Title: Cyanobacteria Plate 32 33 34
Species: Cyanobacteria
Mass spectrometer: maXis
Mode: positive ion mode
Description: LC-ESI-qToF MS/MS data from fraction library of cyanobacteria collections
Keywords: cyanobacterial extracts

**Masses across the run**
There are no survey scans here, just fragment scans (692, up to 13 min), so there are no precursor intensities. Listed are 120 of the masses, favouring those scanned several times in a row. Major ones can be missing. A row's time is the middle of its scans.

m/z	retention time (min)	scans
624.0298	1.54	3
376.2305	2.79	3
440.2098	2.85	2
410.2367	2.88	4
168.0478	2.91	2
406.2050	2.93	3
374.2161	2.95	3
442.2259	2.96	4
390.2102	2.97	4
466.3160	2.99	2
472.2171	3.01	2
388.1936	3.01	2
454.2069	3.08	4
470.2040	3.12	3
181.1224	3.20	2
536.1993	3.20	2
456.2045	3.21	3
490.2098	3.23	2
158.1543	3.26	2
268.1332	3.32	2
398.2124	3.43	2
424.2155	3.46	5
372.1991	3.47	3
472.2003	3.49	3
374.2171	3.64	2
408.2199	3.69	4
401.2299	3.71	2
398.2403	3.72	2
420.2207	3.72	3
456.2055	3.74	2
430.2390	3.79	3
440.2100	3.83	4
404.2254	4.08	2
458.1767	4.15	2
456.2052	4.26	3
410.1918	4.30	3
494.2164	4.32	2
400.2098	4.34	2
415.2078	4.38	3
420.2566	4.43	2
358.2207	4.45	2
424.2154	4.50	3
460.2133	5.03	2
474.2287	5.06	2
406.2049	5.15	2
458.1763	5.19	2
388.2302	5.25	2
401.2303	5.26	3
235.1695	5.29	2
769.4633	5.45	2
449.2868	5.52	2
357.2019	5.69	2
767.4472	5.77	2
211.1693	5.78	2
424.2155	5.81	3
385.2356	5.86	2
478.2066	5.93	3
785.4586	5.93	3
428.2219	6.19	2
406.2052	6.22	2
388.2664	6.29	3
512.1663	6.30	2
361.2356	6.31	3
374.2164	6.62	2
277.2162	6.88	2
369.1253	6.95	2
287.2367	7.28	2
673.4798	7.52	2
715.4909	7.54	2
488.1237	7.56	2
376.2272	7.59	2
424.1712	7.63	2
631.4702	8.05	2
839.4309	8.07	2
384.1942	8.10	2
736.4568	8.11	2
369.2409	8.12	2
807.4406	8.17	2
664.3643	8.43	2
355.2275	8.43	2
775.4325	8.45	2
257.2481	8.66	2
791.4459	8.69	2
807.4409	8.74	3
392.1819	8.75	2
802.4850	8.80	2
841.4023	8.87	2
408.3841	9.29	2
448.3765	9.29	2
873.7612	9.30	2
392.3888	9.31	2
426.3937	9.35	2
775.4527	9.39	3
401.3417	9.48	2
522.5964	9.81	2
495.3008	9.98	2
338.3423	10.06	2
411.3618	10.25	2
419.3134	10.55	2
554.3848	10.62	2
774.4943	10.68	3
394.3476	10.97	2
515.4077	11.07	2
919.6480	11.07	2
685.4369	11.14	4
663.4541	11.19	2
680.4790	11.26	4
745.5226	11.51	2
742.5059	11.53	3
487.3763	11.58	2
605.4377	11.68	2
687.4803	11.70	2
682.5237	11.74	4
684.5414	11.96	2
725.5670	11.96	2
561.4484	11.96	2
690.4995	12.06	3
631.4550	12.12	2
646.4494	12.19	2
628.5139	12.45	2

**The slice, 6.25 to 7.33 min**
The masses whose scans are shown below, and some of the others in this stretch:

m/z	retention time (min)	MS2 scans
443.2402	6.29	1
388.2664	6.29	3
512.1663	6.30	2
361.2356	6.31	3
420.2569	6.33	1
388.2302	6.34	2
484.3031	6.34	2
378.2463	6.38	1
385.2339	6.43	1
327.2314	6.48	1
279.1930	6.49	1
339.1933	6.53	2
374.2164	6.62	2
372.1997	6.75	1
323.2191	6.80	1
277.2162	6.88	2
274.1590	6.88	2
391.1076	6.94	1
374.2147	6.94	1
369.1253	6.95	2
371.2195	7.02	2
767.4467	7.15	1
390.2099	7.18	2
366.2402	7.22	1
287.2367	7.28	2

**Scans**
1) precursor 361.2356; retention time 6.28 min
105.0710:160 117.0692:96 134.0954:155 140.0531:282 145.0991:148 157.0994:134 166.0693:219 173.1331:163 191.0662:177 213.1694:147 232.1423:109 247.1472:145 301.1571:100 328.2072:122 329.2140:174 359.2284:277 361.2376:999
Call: Tentative composition C20H34NaO4+. This scan alone may not settle the call.

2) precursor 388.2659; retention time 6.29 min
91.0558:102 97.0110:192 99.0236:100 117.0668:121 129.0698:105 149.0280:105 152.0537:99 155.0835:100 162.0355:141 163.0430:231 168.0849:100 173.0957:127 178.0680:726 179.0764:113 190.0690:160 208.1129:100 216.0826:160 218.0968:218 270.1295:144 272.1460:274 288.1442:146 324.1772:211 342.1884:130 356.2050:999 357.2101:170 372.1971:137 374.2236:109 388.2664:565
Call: By mass alone: 129.0698 C10H9+.

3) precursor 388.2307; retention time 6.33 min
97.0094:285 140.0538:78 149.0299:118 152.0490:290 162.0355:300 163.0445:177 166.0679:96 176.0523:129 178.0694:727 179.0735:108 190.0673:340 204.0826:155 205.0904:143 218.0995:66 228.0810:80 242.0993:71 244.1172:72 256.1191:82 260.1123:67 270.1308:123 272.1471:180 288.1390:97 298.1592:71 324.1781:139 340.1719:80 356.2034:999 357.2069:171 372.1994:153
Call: Losses from the precursor: CH4O to 356.2034.

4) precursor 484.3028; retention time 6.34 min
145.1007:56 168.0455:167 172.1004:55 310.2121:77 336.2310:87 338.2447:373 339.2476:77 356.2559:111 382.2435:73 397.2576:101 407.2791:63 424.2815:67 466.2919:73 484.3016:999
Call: Losses from the precursor: H2O to 466.2919, C2H4O2 to 424.2815, C6H10O4 to 338.2447. By mass alone: 145.1007 C11H13+.

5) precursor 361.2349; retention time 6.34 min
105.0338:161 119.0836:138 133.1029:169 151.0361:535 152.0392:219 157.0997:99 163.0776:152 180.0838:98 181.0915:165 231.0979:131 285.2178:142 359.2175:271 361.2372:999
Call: Tentative composition C20H34NaO4+.
Peaks: 361.2372 = C20H34NaO4+ precursor; 285.2178 = C18H30NaO+ (C2H4O3 lost); 231.0979 = C12H16NaO3+; 151.0361 = C6H8NaO3+; 105.0338 = C7H5O+

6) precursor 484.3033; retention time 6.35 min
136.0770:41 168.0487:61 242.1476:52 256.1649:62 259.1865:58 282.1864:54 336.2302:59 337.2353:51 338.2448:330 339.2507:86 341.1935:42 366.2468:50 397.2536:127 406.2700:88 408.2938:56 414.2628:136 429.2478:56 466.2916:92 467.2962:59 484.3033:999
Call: Losses from the precursor: H2O to 466.2916, C6H10O4 to 338.2448.

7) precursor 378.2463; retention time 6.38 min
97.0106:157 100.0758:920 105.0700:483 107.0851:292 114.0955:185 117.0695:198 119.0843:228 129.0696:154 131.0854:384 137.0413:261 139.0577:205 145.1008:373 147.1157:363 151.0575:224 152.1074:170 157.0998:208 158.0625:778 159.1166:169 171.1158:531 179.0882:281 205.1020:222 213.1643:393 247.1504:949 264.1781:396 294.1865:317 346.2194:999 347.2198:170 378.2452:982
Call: Tentative composition C22H36NO2S+.
Peaks: 378.2452 = C22H36NO2S+ precursor; 346.2194 = C21H32NOS+ (CH4O lost); 294.1865 = C17H28NOS+ (C5H8O lost); 264.1781 = C16H26NS+; 247.1504 = C16H23S+; 213.1643 = C16H21+; 205.1020 = C16H13+; 179.0882 = C11H15S+; 171.1158 = C13H15+; 159.1166 = C12H15+; 158.0625 = C7H12NOS+; 152.1074 = C9H14NO+; 151.0575 = C9H11S+; 147.1157 = C11H15+; 145.1008 = C11H13+; 139.0577 = C8H11S+; 137.0413 = C8H9S+; 131.0854 = C10H11+; 129.0696 = C10H9+; 117.0695 = C9H9+; 107.0851 = C8H11+; 105.0700 = C8H9+; 100.0758 = C5H10NO+; 97.0106 = C5H5S+

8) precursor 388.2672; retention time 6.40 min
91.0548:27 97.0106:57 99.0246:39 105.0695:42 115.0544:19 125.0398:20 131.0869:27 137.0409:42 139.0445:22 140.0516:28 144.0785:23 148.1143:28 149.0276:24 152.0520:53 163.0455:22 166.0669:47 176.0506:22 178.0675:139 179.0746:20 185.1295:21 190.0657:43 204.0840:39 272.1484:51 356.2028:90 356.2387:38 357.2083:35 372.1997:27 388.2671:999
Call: Losses from the precursor: CH4O to 356.2387. By mass alone: 115.0544 C9H7+, 105.0695 C8H9+, 91.0548 C7H7+.

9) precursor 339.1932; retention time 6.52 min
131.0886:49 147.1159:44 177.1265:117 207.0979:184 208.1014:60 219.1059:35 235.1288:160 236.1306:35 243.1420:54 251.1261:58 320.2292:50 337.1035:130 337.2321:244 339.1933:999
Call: Ion C20H28NaO3+, likely [M+Na]+ of C20H28O3; structure open.

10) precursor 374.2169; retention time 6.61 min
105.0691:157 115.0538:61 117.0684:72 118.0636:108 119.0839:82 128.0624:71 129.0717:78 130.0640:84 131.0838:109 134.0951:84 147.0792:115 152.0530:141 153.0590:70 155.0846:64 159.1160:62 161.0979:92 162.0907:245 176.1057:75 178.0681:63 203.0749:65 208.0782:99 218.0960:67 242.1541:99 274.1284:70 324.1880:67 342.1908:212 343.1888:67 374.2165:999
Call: Losses from the precursor: CH4O to 342.1908. By mass alone: 115.0538 C9H7+, 105.0691 C8H9+.

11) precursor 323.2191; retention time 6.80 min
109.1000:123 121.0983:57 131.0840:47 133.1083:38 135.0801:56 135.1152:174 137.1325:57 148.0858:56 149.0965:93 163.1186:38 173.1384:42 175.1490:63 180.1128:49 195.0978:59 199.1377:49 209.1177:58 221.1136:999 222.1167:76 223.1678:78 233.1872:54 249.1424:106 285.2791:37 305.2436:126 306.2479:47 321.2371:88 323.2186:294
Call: By mass alone: 137.1325 C10H17+.

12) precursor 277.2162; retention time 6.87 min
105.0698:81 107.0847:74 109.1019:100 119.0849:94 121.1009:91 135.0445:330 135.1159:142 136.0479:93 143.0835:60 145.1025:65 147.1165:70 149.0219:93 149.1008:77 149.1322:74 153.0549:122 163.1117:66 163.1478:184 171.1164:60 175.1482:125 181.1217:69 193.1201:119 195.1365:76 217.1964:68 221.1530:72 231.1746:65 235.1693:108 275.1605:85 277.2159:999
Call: Tentatively the lipid FA 18:4 (C18H28O2, [M+H]+).
Peaks: 277.2159 = C18H29O2+ precursor; 235.1693 = C15H23O2+ (C3H6 lost); 231.1746 = C16H23O+ (C2H6O lost); 221.1530 = C14H21O2+ (C4H8 lost); 217.1964 = C16H25+ (C2H4O2 lost); 181.1217 = C11H17O2+ (C7H12 lost); 175.1482 = C13H19+; 163.1478 = C12H19+; 163.1117 = C11H15O+; 149.1322 = C11H17+; 147.1165 = C11H15+; 135.1159 = C10H15+; 135.0445 = C8H7O2+; 121.1009 = C9H13+; 119.0849 = C9H11+; 109.1019 = C8H13+; 107.0847 = C8H11+; 105.0698 = C8H9+

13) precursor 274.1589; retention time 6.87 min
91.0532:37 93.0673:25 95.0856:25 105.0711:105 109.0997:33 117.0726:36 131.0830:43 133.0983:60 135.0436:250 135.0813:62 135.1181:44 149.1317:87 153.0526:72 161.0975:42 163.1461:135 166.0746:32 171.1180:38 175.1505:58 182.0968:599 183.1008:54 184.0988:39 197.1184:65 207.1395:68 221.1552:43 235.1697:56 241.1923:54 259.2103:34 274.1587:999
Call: Tentative composition C20H20N+.

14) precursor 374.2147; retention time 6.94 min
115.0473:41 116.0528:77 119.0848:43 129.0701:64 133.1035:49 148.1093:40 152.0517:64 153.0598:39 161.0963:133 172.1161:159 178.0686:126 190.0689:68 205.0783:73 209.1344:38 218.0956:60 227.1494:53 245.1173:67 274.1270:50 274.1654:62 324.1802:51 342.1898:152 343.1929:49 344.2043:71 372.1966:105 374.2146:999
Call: Losses from the precursor: CH2O to 344.2043, CH4O to 342.1898. By mass alone: 129.0701 C10H9+, 119.0848 C9H11+. Formula candidates: C22H32NO2S+, score 0.27.

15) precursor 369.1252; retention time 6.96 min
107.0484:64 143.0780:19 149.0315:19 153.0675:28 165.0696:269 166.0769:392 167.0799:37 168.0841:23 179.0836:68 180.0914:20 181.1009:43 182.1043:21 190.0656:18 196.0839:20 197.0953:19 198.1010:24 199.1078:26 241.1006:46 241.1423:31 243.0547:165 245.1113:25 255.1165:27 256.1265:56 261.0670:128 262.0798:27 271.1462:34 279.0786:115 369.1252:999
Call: Ion C21H22O4P+, likely [M+H]+ of C21H21O4P; structure open. Likely class: Organic phosphoric acids and derivatives.
Peaks: 369.1252 = C21H22O4P+ precursor; 271.1462 = C21H19+ (H3PO4 lost); 261.0670 = C14H14O3P+; 255.1165 = C20H15+; 241.1006 = C19H13+; 197.0953 = C14H13O+; 181.1009 = C14H13+; 166.0769 = C13H10+•; 165.0696 = C13H9+; 153.0675 = C5H14O3P+; 107.0484 = C7H7O+
Structure candidates for C21H21O4P [M+H]+, most likely first: Tri-o-tolyl phosphate, Cc1ccccc1OP(=O)(Oc1ccccc1C)Oc1ccccc1C, p=0.21; Tris(4-methylphenyl) phosphate, Cc1ccc(OP(=O)(Oc2ccc(C)cc2)Oc2ccc(C)cc2)cc1, p=0.15; Tri-m-Tolyl Phosphate, Cc1cccc(OP(=O)(Oc2cccc(C)c2)Oc2cccc(C)c2)c1, p=0.11; Cc1ccc(OP(=O)(Oc2cccc(C)c2)Oc2cccc(C)c2)cc1, p=0.03; none of these, p=0.50

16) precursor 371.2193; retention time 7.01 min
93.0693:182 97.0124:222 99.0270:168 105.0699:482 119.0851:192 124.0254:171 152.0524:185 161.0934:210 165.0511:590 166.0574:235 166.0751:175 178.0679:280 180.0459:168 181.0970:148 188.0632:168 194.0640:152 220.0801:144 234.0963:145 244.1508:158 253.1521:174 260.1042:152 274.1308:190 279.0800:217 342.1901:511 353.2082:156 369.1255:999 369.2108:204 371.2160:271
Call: Tentative composition C21H32NaO4+. Some main peaks are unassigned, so the spectrum may be mixed.

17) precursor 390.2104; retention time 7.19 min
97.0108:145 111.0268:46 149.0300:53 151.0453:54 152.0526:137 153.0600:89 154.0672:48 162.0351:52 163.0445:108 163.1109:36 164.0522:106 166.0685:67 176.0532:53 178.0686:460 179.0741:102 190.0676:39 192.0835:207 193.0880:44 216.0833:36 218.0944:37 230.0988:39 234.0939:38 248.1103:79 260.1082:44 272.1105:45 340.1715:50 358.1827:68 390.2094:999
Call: Tentative composition C22H32NO3S+.
Peaks: 390.2094 = C22H32NO3S+ precursor; 358.1827 = C21H28NO2S+ (CH4O lost); 340.1715 = C21H26NOS+; 272.1105 = C16H18NOS+; 248.1103 = C14H18NOS+; 234.0939 = C13H16NOS+; 230.0988 = C14H16NS+; 216.0833 = C13H14NS+; 192.0835 = C11H14NS+; 190.0676 = C11H12NS+; 178.0686 = C10H12NS+; 176.0532 = C10H10NS+; 166.0685 = C9H12NS+; 164.0522 = C9H10NS+; 163.1109 = C11H15O+; 163.0445 = C9H9NS+•; 153.0600 = C8H11NS+•; 152.0526 = C8H10NS+; 151.0453 = C8H9NS+•; 149.0300 = C8H7NS+•; 111.0268 = C6H7S+; 97.0108 = C5H5S+

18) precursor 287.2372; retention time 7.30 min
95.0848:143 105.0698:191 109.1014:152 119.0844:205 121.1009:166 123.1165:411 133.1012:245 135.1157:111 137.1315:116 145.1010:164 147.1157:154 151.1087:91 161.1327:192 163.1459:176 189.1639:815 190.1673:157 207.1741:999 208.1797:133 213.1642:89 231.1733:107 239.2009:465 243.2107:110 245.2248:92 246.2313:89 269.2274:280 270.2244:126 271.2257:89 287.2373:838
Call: The ion is C20H31O+.
Peaks: 287.2373 = C20H31O+ precursor; 269.2274 = C20H29+ (H2O lost); 245.2248 = C18H29+ (C2H2O lost); 243.2107 = C18H27+ (C2H4O lost); 231.1733 = C16H23O+ (C4H8 lost); 213.1642 = C16H21+ (C4H10O lost); 207.1741 = C14H23O+ (C6H8 lost); 189.1639 = C14H21+ (C6H10O lost); 161.1327 = C12H17+; 147.1157 = C11H15+; 145.1010 = C11H13+; 137.1315 = C10H17+; 135.1157 = C10H15+; 133.1012 = C10H13+; 123.1165 = C9H15+; 121.1009 = C9H13+; 119.0844 = C9H11+; 109.1014 = C8H13+; 105.0698 = C8H9+; 95.0848 = C7H11+

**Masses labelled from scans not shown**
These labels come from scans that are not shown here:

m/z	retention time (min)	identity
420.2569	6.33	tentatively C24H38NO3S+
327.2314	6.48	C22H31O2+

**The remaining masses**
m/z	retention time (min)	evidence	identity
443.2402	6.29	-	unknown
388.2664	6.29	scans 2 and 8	unknown
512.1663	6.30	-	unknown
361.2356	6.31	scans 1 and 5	tentatively C20H34NaO4+
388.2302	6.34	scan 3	unknown
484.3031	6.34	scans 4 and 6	unknown
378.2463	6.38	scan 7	tentatively C22H36NO2S+
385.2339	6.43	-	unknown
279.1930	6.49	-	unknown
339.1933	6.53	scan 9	probably C20H28O3 [M+Na]+
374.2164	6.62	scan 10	unknown
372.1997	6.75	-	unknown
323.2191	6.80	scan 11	unknown
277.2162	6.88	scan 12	tentatively FA 18:4, C18H28O2 [M+H]+
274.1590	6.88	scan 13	tentatively C20H20N+
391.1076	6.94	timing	probably [M+Na]+ of the molecule that gives 369.1253 (C21H21O4P)
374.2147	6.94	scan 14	unknown
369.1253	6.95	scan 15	probably C21H21O4P [M+H]+
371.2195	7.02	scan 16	tentatively C21H32NaO4+ (the spectrum may be mixed)
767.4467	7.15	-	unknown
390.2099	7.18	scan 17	tentatively C22H32NO3S+
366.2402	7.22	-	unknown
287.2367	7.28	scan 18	C20H31O+

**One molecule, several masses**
- At 6.95 min, 2 masses probably come from one molecule, C21H21O4P: 369.1253 [M+H]+ and 391.1076 [M+Na]+.